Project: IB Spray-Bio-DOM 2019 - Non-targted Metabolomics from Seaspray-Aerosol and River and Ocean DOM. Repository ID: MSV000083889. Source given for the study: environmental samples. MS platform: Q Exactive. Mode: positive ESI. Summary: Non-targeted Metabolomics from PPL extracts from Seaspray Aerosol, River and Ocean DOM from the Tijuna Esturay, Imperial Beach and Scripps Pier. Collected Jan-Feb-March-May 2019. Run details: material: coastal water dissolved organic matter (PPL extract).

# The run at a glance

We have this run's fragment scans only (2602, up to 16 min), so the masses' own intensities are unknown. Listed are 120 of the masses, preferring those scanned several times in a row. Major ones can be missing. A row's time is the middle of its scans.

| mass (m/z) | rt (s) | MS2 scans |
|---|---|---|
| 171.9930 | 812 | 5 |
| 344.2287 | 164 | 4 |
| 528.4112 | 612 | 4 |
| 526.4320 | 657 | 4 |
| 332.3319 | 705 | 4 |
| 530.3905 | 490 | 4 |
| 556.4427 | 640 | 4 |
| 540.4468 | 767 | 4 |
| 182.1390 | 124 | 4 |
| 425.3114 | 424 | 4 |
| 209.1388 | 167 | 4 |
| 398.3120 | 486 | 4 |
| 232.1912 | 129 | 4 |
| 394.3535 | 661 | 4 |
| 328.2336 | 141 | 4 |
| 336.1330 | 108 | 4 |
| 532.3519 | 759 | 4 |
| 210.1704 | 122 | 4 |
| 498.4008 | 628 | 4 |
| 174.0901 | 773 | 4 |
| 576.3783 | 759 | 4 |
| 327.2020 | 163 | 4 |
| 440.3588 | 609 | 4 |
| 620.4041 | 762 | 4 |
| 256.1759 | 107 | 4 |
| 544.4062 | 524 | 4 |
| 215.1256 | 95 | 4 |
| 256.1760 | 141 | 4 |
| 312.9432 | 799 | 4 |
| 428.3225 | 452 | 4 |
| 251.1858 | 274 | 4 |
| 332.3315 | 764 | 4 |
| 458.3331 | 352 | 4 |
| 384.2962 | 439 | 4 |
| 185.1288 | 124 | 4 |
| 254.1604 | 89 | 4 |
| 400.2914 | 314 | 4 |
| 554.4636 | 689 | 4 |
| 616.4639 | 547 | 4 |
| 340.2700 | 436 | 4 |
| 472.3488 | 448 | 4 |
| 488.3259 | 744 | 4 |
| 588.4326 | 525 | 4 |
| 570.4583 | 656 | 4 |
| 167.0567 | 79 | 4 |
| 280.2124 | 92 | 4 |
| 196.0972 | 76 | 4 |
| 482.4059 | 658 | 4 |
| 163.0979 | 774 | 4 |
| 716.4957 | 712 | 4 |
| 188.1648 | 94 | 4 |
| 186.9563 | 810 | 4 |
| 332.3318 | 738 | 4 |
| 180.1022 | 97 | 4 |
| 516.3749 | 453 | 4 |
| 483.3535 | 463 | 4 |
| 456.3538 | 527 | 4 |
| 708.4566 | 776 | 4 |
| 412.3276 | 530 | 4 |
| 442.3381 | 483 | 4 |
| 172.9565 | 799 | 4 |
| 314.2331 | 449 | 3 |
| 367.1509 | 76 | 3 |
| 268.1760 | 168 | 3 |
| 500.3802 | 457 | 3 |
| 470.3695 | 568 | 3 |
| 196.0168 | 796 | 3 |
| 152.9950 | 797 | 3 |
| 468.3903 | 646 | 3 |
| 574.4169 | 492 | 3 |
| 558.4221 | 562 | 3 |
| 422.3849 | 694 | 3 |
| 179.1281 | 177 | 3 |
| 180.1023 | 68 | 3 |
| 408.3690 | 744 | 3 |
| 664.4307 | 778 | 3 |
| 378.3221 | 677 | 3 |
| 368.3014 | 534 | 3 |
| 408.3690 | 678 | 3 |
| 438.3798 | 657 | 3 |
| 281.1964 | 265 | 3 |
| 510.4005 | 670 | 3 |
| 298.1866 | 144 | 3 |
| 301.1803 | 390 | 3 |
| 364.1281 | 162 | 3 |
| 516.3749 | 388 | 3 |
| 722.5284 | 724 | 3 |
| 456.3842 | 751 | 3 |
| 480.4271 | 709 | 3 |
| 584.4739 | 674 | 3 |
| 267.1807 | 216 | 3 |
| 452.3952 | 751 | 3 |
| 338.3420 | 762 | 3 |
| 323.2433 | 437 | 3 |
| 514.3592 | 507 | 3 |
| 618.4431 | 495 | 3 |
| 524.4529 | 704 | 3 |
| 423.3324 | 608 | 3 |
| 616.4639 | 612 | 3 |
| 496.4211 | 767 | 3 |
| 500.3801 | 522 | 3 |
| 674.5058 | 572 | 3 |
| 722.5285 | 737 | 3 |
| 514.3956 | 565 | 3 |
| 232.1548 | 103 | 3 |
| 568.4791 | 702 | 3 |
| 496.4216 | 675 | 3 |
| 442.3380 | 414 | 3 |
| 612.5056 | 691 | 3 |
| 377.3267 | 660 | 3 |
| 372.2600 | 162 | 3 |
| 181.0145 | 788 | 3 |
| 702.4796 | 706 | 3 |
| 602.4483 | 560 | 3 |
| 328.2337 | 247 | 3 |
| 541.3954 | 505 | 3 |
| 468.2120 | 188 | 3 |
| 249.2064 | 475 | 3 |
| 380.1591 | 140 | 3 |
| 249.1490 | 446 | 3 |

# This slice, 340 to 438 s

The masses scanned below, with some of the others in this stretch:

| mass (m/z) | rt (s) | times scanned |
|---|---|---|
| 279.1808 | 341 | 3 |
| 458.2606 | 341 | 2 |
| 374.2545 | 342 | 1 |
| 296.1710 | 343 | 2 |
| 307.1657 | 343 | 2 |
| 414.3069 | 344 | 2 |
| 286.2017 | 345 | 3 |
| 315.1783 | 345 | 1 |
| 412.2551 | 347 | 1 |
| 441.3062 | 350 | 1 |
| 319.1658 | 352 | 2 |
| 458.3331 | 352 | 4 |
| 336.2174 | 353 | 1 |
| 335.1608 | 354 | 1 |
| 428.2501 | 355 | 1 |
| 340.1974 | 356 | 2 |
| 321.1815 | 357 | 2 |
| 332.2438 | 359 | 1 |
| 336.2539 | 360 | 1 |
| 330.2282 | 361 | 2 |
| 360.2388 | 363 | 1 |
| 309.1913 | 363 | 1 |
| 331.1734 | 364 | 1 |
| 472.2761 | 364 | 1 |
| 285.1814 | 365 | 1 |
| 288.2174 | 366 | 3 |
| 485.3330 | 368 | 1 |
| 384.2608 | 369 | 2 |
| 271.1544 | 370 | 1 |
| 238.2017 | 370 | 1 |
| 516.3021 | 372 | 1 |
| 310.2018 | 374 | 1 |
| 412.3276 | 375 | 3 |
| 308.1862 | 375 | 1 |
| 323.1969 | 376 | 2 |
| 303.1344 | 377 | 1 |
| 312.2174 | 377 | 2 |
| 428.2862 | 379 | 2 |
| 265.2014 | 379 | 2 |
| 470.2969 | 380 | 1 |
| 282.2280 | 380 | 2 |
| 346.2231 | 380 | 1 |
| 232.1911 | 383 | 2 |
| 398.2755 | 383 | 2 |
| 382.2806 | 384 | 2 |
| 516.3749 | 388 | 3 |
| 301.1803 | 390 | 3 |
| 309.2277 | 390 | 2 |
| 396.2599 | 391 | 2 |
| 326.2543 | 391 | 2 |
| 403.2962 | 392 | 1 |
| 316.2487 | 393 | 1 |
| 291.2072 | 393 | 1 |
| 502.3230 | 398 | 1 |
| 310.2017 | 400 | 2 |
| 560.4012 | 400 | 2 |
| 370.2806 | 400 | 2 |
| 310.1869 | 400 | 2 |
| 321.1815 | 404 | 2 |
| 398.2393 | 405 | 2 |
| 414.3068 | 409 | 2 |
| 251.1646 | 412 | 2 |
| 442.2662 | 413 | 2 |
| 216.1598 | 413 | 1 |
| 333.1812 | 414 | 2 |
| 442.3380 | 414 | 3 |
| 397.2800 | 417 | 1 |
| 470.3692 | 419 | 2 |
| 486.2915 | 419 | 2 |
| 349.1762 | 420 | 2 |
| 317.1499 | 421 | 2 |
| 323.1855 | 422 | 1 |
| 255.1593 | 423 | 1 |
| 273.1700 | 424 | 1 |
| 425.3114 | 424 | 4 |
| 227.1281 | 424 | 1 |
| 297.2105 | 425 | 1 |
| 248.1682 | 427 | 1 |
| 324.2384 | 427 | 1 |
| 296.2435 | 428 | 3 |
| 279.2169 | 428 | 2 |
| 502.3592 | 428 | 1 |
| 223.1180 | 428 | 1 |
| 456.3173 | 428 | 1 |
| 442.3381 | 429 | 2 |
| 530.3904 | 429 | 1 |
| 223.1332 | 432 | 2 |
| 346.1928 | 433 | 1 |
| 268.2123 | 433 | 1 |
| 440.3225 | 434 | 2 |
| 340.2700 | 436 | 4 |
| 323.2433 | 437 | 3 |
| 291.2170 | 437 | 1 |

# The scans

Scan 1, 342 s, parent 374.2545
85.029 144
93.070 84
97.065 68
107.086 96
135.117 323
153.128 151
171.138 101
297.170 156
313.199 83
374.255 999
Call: Lipid: CAR 12:1;O2 (C19H35NO6, [M+H]+).
Assigned peaks:
85.029 = C4H5O2+
93.070 = C7H9+
97.065 = C6H9O+
107.086 = C8H11+
135.117 = C10H15+
153.128 = C10H17O+
171.138 = C10H19O2+
297.170 = C16H25O5+
374.255 = precursor

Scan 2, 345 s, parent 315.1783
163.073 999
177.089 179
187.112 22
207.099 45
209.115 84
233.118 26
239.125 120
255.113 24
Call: C14H28NaO6+; most likely C14H28O6 as [M+Na]+. No structure assigned. This ion alone may not settle the call.
Assigned peaks:
209.115 = C10H18NaO3+
239.125 = C11H20NaO4+ (C3H8O2 lost)

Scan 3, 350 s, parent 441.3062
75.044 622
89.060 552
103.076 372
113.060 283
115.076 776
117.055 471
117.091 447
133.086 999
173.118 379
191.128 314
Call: C21H45O9+; most likely C21H44O9 as [M+H]+. No structure assigned.
Assigned peaks:
75.044 = C3H7O2+
89.060 = C4H9O2+
103.076 = C5H11O2+
113.060 = C6H9O2+
115.076 = C6H11O2+
117.055 = C5H9O3+
117.091 = C6H13O2+
173.118 = C9H17O3+
191.128 = C9H19O4+

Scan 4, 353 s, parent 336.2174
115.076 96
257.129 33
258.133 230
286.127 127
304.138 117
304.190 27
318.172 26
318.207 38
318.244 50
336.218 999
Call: Ion formula probably C19H30NO4+.

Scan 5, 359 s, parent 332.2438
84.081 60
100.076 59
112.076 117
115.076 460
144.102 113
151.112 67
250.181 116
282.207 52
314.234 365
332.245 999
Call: C17H34NO5+; most likely C17H33NO5 as [M+H]+. No structure assigned.
Assigned peaks:
84.081 = C5H10N+
100.076 = C5H10NO+
112.076 = C6H10NO+
115.076 = C6H11O2+
144.102 = C7H14NO2+
151.112 = C10H15O+
250.181 = C15H24NO2+
282.207 = C16H28NO3+
314.234 = C17H32NO4+ (H2O lost)
332.245 = precursor

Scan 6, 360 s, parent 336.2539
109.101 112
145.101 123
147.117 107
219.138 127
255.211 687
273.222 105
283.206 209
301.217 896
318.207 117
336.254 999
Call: Ion formula C20H34NO3+; adduct and structure open.
Assigned peaks:
109.101 = C8H13+
145.101 = C11H13+
147.117 = C11H15+
219.138 = C14H19O2+
255.211 = C19H27+
273.222 = C19H29O+ (CH5NO2 lost)
283.206 = C20H27O+ (2 H2O + NH3 lost)
301.217 = C20H29O2+ (H2O + NH3 lost)
336.254 = precursor

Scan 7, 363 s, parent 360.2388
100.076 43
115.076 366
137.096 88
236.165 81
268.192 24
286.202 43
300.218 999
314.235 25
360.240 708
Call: C18H34NO6+; most likely C18H33NO6 as [M+H]+. No structure assigned.
Assigned peaks:
100.076 = C5H10NO+
115.076 = C6H11O2+
137.096 = C9H13O+
286.202 = C15H28NO4+ (C3H6O2 lost)
300.218 = C16H30NO4+ (C2H4O2 lost)
360.240 = precursor

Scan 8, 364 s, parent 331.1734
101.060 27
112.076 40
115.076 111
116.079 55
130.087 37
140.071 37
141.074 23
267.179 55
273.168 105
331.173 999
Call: C14H28NaO7+; most likely C14H28O7 as [M+Na]+. No structure assigned. This ion alone may not settle the call.
Assigned peaks:
101.060 = C5H9O2+
115.076 = C6H11O2+
273.168 = C12H26NaO5+ (C2H2O2 lost)
331.173 = precursor

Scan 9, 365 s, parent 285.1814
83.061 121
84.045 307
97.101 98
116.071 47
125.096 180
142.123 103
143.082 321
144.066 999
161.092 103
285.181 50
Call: C14H25N2O4+; most likely C14H24N2O4 as [M+H]+. No structure assigned.
Structure candidates, most likely first:
CCCCCC=CC(=O)NC(CCC(N)=O)C(=O)OC as [M+H]+ (in silico) (15%)
CCCCCC(O)CC(=O)NC(CCC(N)=O)C(=O)OC as [M+H-H2O]+ (in silico) (5%)
none of these (80%)
Assigned peaks:
83.061 = C4H7N2+
84.045 = C4H6NO+
97.101 = C7H13+
116.071 = C5H10NO2+
125.096 = C8H13O+
142.123 = C8H16NO+
143.082 = C6H11N2O2+
144.066 = C6H10NO3+
161.092 = C6H13N2O3+
285.181 = precursor

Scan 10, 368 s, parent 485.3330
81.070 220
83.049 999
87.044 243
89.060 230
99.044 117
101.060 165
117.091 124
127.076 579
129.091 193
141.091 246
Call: C23H49O10+; most likely C23H48O10 as [M+H]+. No structure assigned.
Assigned peaks:
81.070 = C6H9+
83.049 = C5H7O+
87.044 = C4H7O2+
89.060 = C4H9O2+
99.044 = C5H7O2+
101.060 = C5H9O2+
117.091 = C6H13O2+
127.076 = C7H11O2+
129.091 = C7H13O2+
141.091 = C8H13O2+

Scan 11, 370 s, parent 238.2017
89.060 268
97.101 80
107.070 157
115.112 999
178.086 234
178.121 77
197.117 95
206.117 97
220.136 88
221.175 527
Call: C11H28NO4+; most likely C11H24O4 as [M+NH4]+. No structure assigned. Likely class: Organooxygen compounds.
Structure candidates for C11H24O4 [M+NH4]+, most likely first:
2-[2-(1-butoxypropan-2-yloxy)ethoxy]ethanol, CCCCOCC(C)OCCOCCO (12%)
CCCCOCCCOCCOCCO (in silico) (5%)
none of these (83%)
Assigned peaks:
89.060 = C4H9O2+
97.101 = C7H13+
107.070 = C4H11O3+
115.112 = C7H15O+
221.175 = C11H25O4+ (NH3 lost)

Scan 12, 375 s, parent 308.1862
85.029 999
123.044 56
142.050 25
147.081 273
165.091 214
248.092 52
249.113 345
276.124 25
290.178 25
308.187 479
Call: Ion formula C17H26NO4+; adduct and structure open.
Assigned peaks:
85.029 = C4H5O2+
123.044 = C7H7O2+
147.081 = C10H11O+
165.091 = C10H13O2+
249.113 = C14H17O4+ (C3H9N lost)
308.187 = precursor

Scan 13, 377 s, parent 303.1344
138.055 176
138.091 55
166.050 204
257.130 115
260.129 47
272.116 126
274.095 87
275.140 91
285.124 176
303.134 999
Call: C16H19N2O4+; most likely C16H18N2O4 as [M+H]+. No structure assigned.
Assigned peaks:
138.055 = C7H8NO2+
138.091 = C8H12NO+
166.050 = C8H8NO3+
257.130 = C15H17N2O2+ (CH2O2 lost)
260.129 = C15H18NO3+ (HNCO lost)
272.116 = C15H16N2O3+•
274.095 = C14H14N2O4+•
275.140 = C15H19N2O3+ (CO lost)
285.124 = C16H17N2O3+ (H2O lost)
303.134 = precursor

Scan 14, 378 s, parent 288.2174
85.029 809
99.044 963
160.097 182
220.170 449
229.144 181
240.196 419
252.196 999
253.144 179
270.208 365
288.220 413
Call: Ion formula C15H30NO4+; adduct and structure open.
Assigned peaks:
85.029 = C4H5O2+
99.044 = C5H7O2+
160.097 = C7H14NO3+
220.170 = C14H22NO+
229.144 = C12H21O4+ (C3H9N lost)
240.196 = C14H26NO2+ (CH4O2 lost)
252.196 = C15H26NO2+ (2 H2O lost)
270.208 = C15H28NO3+ (H2O lost)
288.220 = precursor

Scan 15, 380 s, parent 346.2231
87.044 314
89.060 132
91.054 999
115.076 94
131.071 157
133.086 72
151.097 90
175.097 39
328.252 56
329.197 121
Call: [M+NH4]+ of C17H28O6; best candidate, uncertain: OCCOCCOCCOCCOCCOCc1ccccc1.
Structure candidates for C17H28O6 [M+NH4]+, most likely first:
OCCOCCOCCOCCOCCOCc1ccccc1 (66%)
none of these (34%)
Assigned peaks:
87.044 = C4H7O2+
89.060 = C4H9O2+
91.054 = C7H7+
115.076 = C6H11O2+
131.071 = C6H11O3+
151.097 = C6H15O4+
329.197 = C17H29O6+ (NH3 lost)

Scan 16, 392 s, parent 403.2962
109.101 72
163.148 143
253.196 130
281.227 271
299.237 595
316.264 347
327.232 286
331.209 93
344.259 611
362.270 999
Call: Ion formula probably C24H39N2O3+.
Assigned peaks:
109.101 = C8H13+
163.148 = C12H19+
253.196 = C19H25+
281.227 = C21H29+
299.237 = C21H31O+
316.264 = C21H34NO+ (C3H5NO2 lost)
327.232 = C22H31O2+ (C2H8N2O lost)
344.259 = C22H34NO2+ (C2H5NO lost)
362.270 = C22H36NO3+ (C2H3N lost)

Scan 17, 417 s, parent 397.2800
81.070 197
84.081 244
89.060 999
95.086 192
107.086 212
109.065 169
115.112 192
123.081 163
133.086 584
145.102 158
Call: Low-mass fragments fit 145.102 C11H13+, 123.081 C8H11O+, 115.112 C7H15O+, 109.065 C7H9O+, 107.086 C8H11+, 95.086 C7H11+, 89.060 C4H9O2+, 84.081 C5H10N+, 81.070 C6H9+.

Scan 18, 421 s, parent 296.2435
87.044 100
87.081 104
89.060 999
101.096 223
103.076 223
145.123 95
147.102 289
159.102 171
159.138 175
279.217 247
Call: C14H34NO5+; most likely C14H30O5 as [M+NH4]+. No structure assigned.
Assigned peaks:
87.044 = C4H7O2+
87.081 = C5H11O+
89.060 = C4H9O2+
101.096 = C6H13O+
103.076 = C5H11O2+
145.123 = C8H17O2+
147.102 = C7H15O3+
159.102 = C8H15O3+
159.138 = C9H19O2+
279.217 = C14H31O5+ (NH3 lost)

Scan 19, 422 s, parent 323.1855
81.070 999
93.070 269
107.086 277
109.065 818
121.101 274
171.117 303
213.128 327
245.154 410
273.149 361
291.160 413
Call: Ion formula C18H27O5+; adduct and structure open.
Assigned peaks:
81.070 = C6H9+
93.070 = C7H9+
107.086 = C8H11+
109.065 = C7H9O+
121.101 = C9H13+
171.117 = C13H15+
213.128 = C15H17O+
245.154 = C16H21O2+ (C2H6O3 lost)
273.149 = C17H21O3+
291.160 = C17H23O4+ (CH4O lost)

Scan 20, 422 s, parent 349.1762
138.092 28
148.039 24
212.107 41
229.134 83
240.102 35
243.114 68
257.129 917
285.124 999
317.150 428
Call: C18H25N2O5+; most likely C18H24N2O5 as [M+H]+. No structure assigned.
Assigned peaks:
212.107 = C14H14NO+
229.134 = C14H17N2O+
243.114 = C14H15N2O2+
257.129 = C15H17N2O2+ (C3H8O3 lost)
285.124 = C16H17N2O3+
317.150 = C17H21N2O4+ (CH4O lost)

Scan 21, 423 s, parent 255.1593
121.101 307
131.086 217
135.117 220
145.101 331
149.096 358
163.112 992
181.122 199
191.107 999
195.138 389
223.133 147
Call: Ion formula C14H23O4+; adduct and structure open.
Assigned peaks:
121.101 = C9H13+
131.086 = C10H11+
135.117 = C10H15+
145.101 = C11H13+
149.096 = C10H13O+
163.112 = C11H15O+ (C3H8O3 lost)
181.122 = C11H17O2+ (C3H6O2 lost)
191.107 = C12H15O2+
195.138 = C12H19O2+ (C2H4O2 lost)
223.133 = C13H19O3+ (CH4O lost)

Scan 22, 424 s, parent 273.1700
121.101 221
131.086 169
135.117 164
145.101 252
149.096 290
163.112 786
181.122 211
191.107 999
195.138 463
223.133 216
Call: C14H25O5+; most likely C14H24O5 as [M+H]+. No structure assigned.
Assigned peaks:
121.101 = C9H13+
131.086 = C10H11+
135.117 = C10H15+
145.101 = C11H13+
149.096 = C10H13O+
163.112 = C11H15O+
181.122 = C11H17O2+ (C3H8O3 lost)
191.107 = C12H15O2+
195.138 = C12H19O2+ (C2H6O3 lost)
223.133 = C13H19O3+

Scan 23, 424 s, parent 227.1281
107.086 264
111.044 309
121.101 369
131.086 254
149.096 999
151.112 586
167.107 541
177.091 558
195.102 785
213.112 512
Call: C12H19O4+; most likely C12H18O4 as [M+H]+. No structure assigned.
Assigned peaks:
107.086 = C8H11+
111.044 = C6H7O2+
121.101 = C9H13+
131.086 = C10H11+
149.096 = C10H13O+ (C2H6O3 lost)
151.112 = C10H15O+ (C2H4O3 lost)
167.107 = C10H15O2+ (C2H4O2 lost)
177.091 = C11H13O2+
195.102 = C11H15O3+ (CH4O lost)
213.112 = C11H17O4+ (CH2 lost)

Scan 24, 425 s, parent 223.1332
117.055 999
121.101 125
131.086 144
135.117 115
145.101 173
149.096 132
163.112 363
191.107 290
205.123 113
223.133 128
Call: Ion formula C13H19O3+; adduct and structure open.
Assigned peaks:
117.055 = C5H9O3+
121.101 = C9H13+
131.086 = C10H11+ (C3H8O3 lost)
135.117 = C10H15+ (C3H4O3 lost)
145.101 = C11H13+ (C2H6O3 lost)
149.096 = C10H13O+ (C3H6O2 lost)
163.112 = C11H15O+ (C2H4O2 lost)
191.107 = C12H15O2+ (CH4O lost)
205.123 = C13H17O2+ (H2O lost)
223.133 = precursor

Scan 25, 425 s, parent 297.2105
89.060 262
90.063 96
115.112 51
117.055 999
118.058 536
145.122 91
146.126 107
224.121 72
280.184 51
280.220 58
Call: Ion formula probably C13H30NO6+. The selected precursor is its M+1 isotope peak.

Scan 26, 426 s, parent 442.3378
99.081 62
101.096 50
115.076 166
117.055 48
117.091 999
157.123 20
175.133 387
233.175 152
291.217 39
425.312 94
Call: [M+NH4]+ of C21H44O8; best candidate, uncertain: PPG (7), CC(O)COC(C)COC(C)COC(C)COC(C)COC(C)COC(C)CO.
Structure candidates for C21H44O8 [M+NH4]+, most likely first:
PPG (7), CC(O)COC(C)COC(C)COC(C)COC(C)COC(C)COC(C)CO (67%)
CC(O)COCC(C)OCC(C)OCC(C)OCC(C)OCC(C)OCC(C)O (4%)
none of these (29%)
Assigned peaks:
99.081 = C6H11O+
101.096 = C6H13O+
115.076 = C6H11O2+
117.055 = C5H9O3+
117.091 = C6H13O2+
175.133 = C9H19O3+
233.175 = C12H25O4+
425.312 = C21H45O8+ (NH3 lost)

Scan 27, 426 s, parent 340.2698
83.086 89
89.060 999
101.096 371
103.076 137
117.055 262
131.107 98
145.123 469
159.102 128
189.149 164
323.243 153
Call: Tentatively 2-[2-[4-[2-(2-butoxyethoxy)ethoxy]butoxy]ethoxy]ethanol, CCCCOCCOCCOCCCCOCCOCCO or a related isomer (C16H34O6, [M+NH4]+).
Assigned peaks:
83.086 = C6H11+
89.060 = C4H9O2+
101.096 = C6H13O+
103.076 = C5H11O2+
117.055 = C5H9O3+
131.107 = C7H15O2+
145.123 = C8H17O2+
159.102 = C8H15O3+
323.243 = C16H35O6+ (NH3 lost)

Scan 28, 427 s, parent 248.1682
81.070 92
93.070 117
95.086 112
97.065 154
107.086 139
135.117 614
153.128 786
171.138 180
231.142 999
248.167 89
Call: Ion formula C12H26NO2S+; adduct and structure open.
Assigned peaks:
81.070 = C6H9+
93.070 = C7H9+
95.086 = C7H11+
97.065 = C6H9O+
107.086 = C8H11+
135.117 = C10H15+
153.128 = C10H17O+
171.138 = C10H19O2+ (C2H7NS lost)
231.142 = C12H23O2S+ (NH3 lost)
248.167 = precursor

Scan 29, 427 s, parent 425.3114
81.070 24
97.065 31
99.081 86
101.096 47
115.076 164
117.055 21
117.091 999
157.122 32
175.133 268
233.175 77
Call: Elutes with scan 26, and the two masses fit one molecule, C21H44O8, as [M+NH4]+ there and [M+H]+ here. [M+H]+ of C21H44O8; best candidate, uncertain: PPG (7), CC(O)COC(C)COC(C)COC(C)COC(C)COC(C)COC(C)CO.
Structure candidates for C21H44O8 [M+H]+, most likely first:
PPG (7), CC(O)COC(C)COC(C)COC(C)COC(C)COC(C)COC(C)CO (57%)
CC(O)COCC(C)OCC(C)OCC(C)OCC(C)OCC(C)OCC(C)O (7%)
OCCCOCCCOCCCOCCCOCCCOCCCOCCCO (6%)
none of these (30%)
Assigned peaks:
99.081 = C6H11O+
101.096 = C6H13O+
115.076 = C6H11O2+
117.091 = C6H13O2+
175.133 = C9H19O3+
233.175 = C12H25O4+

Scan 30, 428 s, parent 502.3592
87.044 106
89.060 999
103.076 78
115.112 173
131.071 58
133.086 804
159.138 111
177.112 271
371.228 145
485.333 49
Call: C23H52NO10+; most likely C23H48O10 as [M+NH4]+. No structure assigned.
Structure candidates for C23H48O10 [M+NH4]+, most likely first:
CCCCCOCCOCCOCCOCCOCCOCCOCCOCCOCCO (34%)
CC(C)CCOCCOCCOCCOCCOCCOCCOCCOCCOCCO (15%)
CCC(C)COCCOCCOCCOCCOCCOCCOCCOCCOCCO (11%)
none of these (40%)
Assigned peaks:
87.044 = C4H7O2+
89.060 = C4H9O2+
103.076 = C5H11O2+
115.112 = C7H15O+
131.071 = C6H11O3+
159.138 = C9H19O2+
177.112 = C8H17O4+
371.228 = C16H35O9+
485.333 = C23H49O10+ (NH3 lost)

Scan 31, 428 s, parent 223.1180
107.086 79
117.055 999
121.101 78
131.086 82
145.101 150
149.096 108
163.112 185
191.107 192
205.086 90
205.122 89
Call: C9H19O6+; most likely C9H18O6 as [M+H]+. No structure assigned.
Structure candidates for C9H18O6 [M+H]+, most likely first:
2-[2-(2-hydroxyethoxy)ethoxy]ethyl 2-methoxyacetate, COCC(=O)OCCOCCOCCO (10%)
methyl 2-[2-[2-(2-hydroxyethoxy)ethoxy]ethoxy]acetate, COC(=O)COCCOCCOCCO (4%)
none of these (86%)
Assigned peaks:
107.086 = C8H11+
117.055 = C5H9O3+

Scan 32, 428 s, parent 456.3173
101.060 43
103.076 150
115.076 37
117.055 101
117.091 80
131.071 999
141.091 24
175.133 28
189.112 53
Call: C21H46NO9+; most likely C21H42O9 as [M+NH4]+. No structure assigned.
Assigned peaks:
101.060 = C5H9O2+
103.076 = C5H11O2+
117.055 = C5H9O3+
117.091 = C6H13O2+
131.071 = C6H11O3+
189.112 = C9H17O4+

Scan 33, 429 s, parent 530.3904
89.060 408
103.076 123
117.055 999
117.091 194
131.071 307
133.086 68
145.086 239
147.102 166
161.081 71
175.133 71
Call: C25H56NO10+; most likely C25H52O10 as [M+NH4]+. No structure assigned.
Assigned peaks:
89.060 = C4H9O2+
103.076 = C5H11O2+
117.055 = C5H9O3+
117.091 = C6H13O2+
131.071 = C6H11O3+
145.086 = C7H13O3+
147.102 = C7H15O3+
161.081 = C7H13O4+
175.133 = C9H19O3+

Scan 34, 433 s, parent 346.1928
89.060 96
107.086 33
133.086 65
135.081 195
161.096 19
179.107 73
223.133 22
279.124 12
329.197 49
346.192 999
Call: Low-mass fragments fit 135.081 C9H11O+, 107.086 C8H11+, 89.060 C4H9O2+.

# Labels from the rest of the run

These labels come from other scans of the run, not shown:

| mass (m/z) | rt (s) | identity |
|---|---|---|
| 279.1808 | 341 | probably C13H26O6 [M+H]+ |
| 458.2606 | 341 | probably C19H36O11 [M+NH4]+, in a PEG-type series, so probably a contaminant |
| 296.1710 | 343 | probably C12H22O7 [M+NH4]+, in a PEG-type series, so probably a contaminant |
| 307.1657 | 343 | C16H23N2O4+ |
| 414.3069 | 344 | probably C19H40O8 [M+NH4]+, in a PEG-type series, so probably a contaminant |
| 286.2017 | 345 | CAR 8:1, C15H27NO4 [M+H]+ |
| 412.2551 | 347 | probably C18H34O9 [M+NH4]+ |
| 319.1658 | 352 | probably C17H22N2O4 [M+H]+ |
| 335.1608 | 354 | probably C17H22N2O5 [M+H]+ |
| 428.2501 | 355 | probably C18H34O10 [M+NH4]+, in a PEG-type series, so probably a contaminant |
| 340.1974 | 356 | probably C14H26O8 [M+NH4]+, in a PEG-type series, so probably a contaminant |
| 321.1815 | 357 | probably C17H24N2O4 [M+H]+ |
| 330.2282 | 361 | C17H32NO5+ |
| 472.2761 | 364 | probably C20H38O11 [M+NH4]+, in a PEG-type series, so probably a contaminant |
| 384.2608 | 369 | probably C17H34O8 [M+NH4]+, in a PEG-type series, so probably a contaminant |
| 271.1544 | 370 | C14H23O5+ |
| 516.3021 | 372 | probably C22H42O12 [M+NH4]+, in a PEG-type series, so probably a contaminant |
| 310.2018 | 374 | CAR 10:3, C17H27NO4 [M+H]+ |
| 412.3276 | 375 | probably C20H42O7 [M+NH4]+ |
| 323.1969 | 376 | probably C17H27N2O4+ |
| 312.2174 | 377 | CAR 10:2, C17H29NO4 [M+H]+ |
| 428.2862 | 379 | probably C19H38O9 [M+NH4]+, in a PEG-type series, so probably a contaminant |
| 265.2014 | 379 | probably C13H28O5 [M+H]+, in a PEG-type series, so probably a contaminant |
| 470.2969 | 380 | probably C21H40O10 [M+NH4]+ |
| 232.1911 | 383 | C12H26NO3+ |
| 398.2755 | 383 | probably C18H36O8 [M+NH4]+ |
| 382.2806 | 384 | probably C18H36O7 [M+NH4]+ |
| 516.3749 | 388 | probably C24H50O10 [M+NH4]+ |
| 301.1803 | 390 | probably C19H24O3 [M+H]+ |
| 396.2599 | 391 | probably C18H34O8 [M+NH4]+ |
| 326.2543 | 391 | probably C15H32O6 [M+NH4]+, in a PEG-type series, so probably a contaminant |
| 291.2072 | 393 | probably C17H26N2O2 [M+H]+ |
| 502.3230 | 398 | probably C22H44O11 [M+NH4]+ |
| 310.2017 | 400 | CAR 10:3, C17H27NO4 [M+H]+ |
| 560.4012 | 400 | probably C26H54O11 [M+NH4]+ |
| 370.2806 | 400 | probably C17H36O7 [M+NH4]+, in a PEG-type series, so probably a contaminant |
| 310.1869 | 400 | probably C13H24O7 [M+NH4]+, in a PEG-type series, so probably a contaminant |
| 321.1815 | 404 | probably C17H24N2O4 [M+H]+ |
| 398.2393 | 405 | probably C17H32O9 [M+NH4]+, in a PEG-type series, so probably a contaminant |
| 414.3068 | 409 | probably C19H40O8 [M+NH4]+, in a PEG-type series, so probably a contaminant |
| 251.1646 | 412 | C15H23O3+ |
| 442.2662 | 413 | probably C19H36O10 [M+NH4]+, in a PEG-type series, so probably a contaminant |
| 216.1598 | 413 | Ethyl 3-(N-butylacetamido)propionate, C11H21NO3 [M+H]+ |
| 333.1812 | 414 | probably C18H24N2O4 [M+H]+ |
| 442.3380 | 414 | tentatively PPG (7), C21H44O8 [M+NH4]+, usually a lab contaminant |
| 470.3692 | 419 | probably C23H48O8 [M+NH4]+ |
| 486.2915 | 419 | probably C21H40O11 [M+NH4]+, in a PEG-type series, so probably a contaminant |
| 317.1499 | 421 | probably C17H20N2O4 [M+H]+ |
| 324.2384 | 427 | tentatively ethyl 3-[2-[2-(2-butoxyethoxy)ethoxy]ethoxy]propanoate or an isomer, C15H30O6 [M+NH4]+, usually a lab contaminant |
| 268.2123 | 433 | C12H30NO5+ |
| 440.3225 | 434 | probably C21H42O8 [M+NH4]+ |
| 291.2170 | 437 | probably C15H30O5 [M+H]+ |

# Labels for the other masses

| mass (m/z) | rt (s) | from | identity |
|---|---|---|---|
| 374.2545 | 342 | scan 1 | CAR 12:1;O2, C19H35NO6 [M+H]+ |
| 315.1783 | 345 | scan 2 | probably C14H28O6 [M+Na]+ |
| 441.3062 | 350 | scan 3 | probably C21H44O9 [M+H]+ |
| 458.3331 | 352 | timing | probably [M+NH4]+ of the molecule that gives 441.3062 (C21H44O9) |
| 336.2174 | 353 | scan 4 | tentatively C19H30NO4+ |
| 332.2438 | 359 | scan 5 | probably C17H33NO5 [M+H]+ |
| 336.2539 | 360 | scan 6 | C20H34NO3+ |
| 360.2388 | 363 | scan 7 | probably C18H33NO6 [M+H]+ |
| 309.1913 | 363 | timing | probably [M+H]+ of the molecule that gives 331.1734 (C14H28O7) |
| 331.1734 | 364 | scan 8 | probably C14H28O7 [M+Na]+ |
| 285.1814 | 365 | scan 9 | probably C14H24N2O4 [M+H]+ |
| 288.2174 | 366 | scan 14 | C15H30NO4+ |
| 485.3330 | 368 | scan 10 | probably C23H48O10 [M+H]+ |
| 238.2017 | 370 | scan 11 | probably C11H24O4 [M+NH4]+, in a PEG-type series, so probably a contaminant |
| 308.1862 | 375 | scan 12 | C17H26NO4+ |
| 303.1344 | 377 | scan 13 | probably C16H18N2O4 [M+H]+ |
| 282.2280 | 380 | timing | probably [M+NH4]+ of the molecule that gives 265.2014 (C13H28O5), in a PEG-type series, so probably a contaminant |
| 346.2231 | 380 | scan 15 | tentatively OCCOCCOCCOCCOCCOCc1ccccc1, C17H28O6 [M+NH4]+, usually a lab contaminant |
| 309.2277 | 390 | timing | probably [M+H]+ of the molecule that gives 326.2543 (C15H32O6), in a PEG-type series, so probably a contaminant |
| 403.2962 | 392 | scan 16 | tentatively C24H39N2O3+ |
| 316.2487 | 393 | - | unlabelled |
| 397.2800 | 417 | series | probably a PEG-type polymer or detergent, in a series with steps of C2H4O |
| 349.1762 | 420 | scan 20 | probably C18H24N2O5 [M+H]+ |
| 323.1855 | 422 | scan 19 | C18H27O5+ |
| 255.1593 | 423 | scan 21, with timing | probably [M+H-H2O]+ of the molecule that gives 273.1700 (C14H24O5) |
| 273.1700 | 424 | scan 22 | probably C14H24O5 [M+H]+ |
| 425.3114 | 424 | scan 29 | tentatively PPG (7), C21H44O8 [M+H]+, usually a lab contaminant |
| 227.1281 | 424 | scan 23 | probably C12H18O4 [M+H]+ |
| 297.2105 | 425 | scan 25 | perhaps an isotope peak of C13H30NO6+ |
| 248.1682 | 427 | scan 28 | C12H26NO2S+ |
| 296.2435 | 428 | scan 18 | probably C14H30O5 [M+NH4]+, in a PEG-type series, so probably a contaminant |
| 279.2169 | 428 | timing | probably [M+H]+ of the molecule that gives 296.2435 (C14H30O5), in a PEG-type series, so probably a contaminant |
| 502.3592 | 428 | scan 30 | probably C23H48O10 [M+NH4]+, in a PEG-type series, so probably a contaminant |
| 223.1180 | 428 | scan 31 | probably C9H18O6 [M+H]+ |
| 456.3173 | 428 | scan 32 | probably C21H42O9 [M+NH4]+, in a PEG-type series, so probably a contaminant |
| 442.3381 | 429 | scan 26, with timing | probably [M+NH4]+ of the molecule that gives 425.3114 (tentatively PPG (7)), usually a lab contaminant |
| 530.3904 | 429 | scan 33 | probably C25H52O10 [M+NH4]+ |
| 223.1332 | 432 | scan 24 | C13H19O3+ |
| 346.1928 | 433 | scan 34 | unlabelled |
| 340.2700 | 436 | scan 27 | tentatively 2-[2-[4-[2-(2-butoxyethoxy)ethoxy]butoxy]ethoxy]ethanol or an isomer, C16H34O6 [M+NH4]+, usually a lab contaminant |
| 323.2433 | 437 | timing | probably [M+H]+ of the molecule that gives 340.2700 (C16H34O6), usually a lab contaminant |

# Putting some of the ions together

- At 350 s, 2 masses probably come from one molecule, C21H44O9: 441.3062 [M+H]+ and 458.3331 [M+NH4]+.
- At 364 s, 2 masses probably come from one molecule, C14H28O7: 331.1734 [M+Na]+ and 309.1913 [M+H]+.
- At 379 s, 2 masses probably come from one molecule, C13H28O5, in a PEG-type series, so probably a contaminant: 265.2014 [M+H]+ and 282.2280 [M+NH4]+.
- At 391 s, 2 masses probably come from one molecule, C15H32O6, in a PEG-type series, so probably a contaminant: 326.2543 [M+NH4]+ and 309.2277 [M+H]+.
- At 424 s, 2 masses probably come from one molecule, C14H24O5: 273.1700 [M+H]+ and 255.1593 [M+H-H2O]+.
- At 424 s, 2 masses probably come from one molecule, tentatively PPG (7) (C21H44O8), usually a lab contaminant: 425.3114 [M+H]+ and 442.3381 [M+NH4]+.
- At 428 s, 2 masses probably come from one molecule, C14H30O5, in a PEG-type series, so probably a contaminant: 296.2435 [M+NH4]+ and 279.2169 [M+H]+.
- At 436 s, 2 masses probably come from one molecule, tentatively 2-[2-[4-[2-(2-butoxyethoxy)ethoxy]butoxy]ethoxy]ethanol or an isomer (C16H34O6), usually a lab contaminant: 340.2700 [M+NH4]+ and 323.2433 [M+H]+.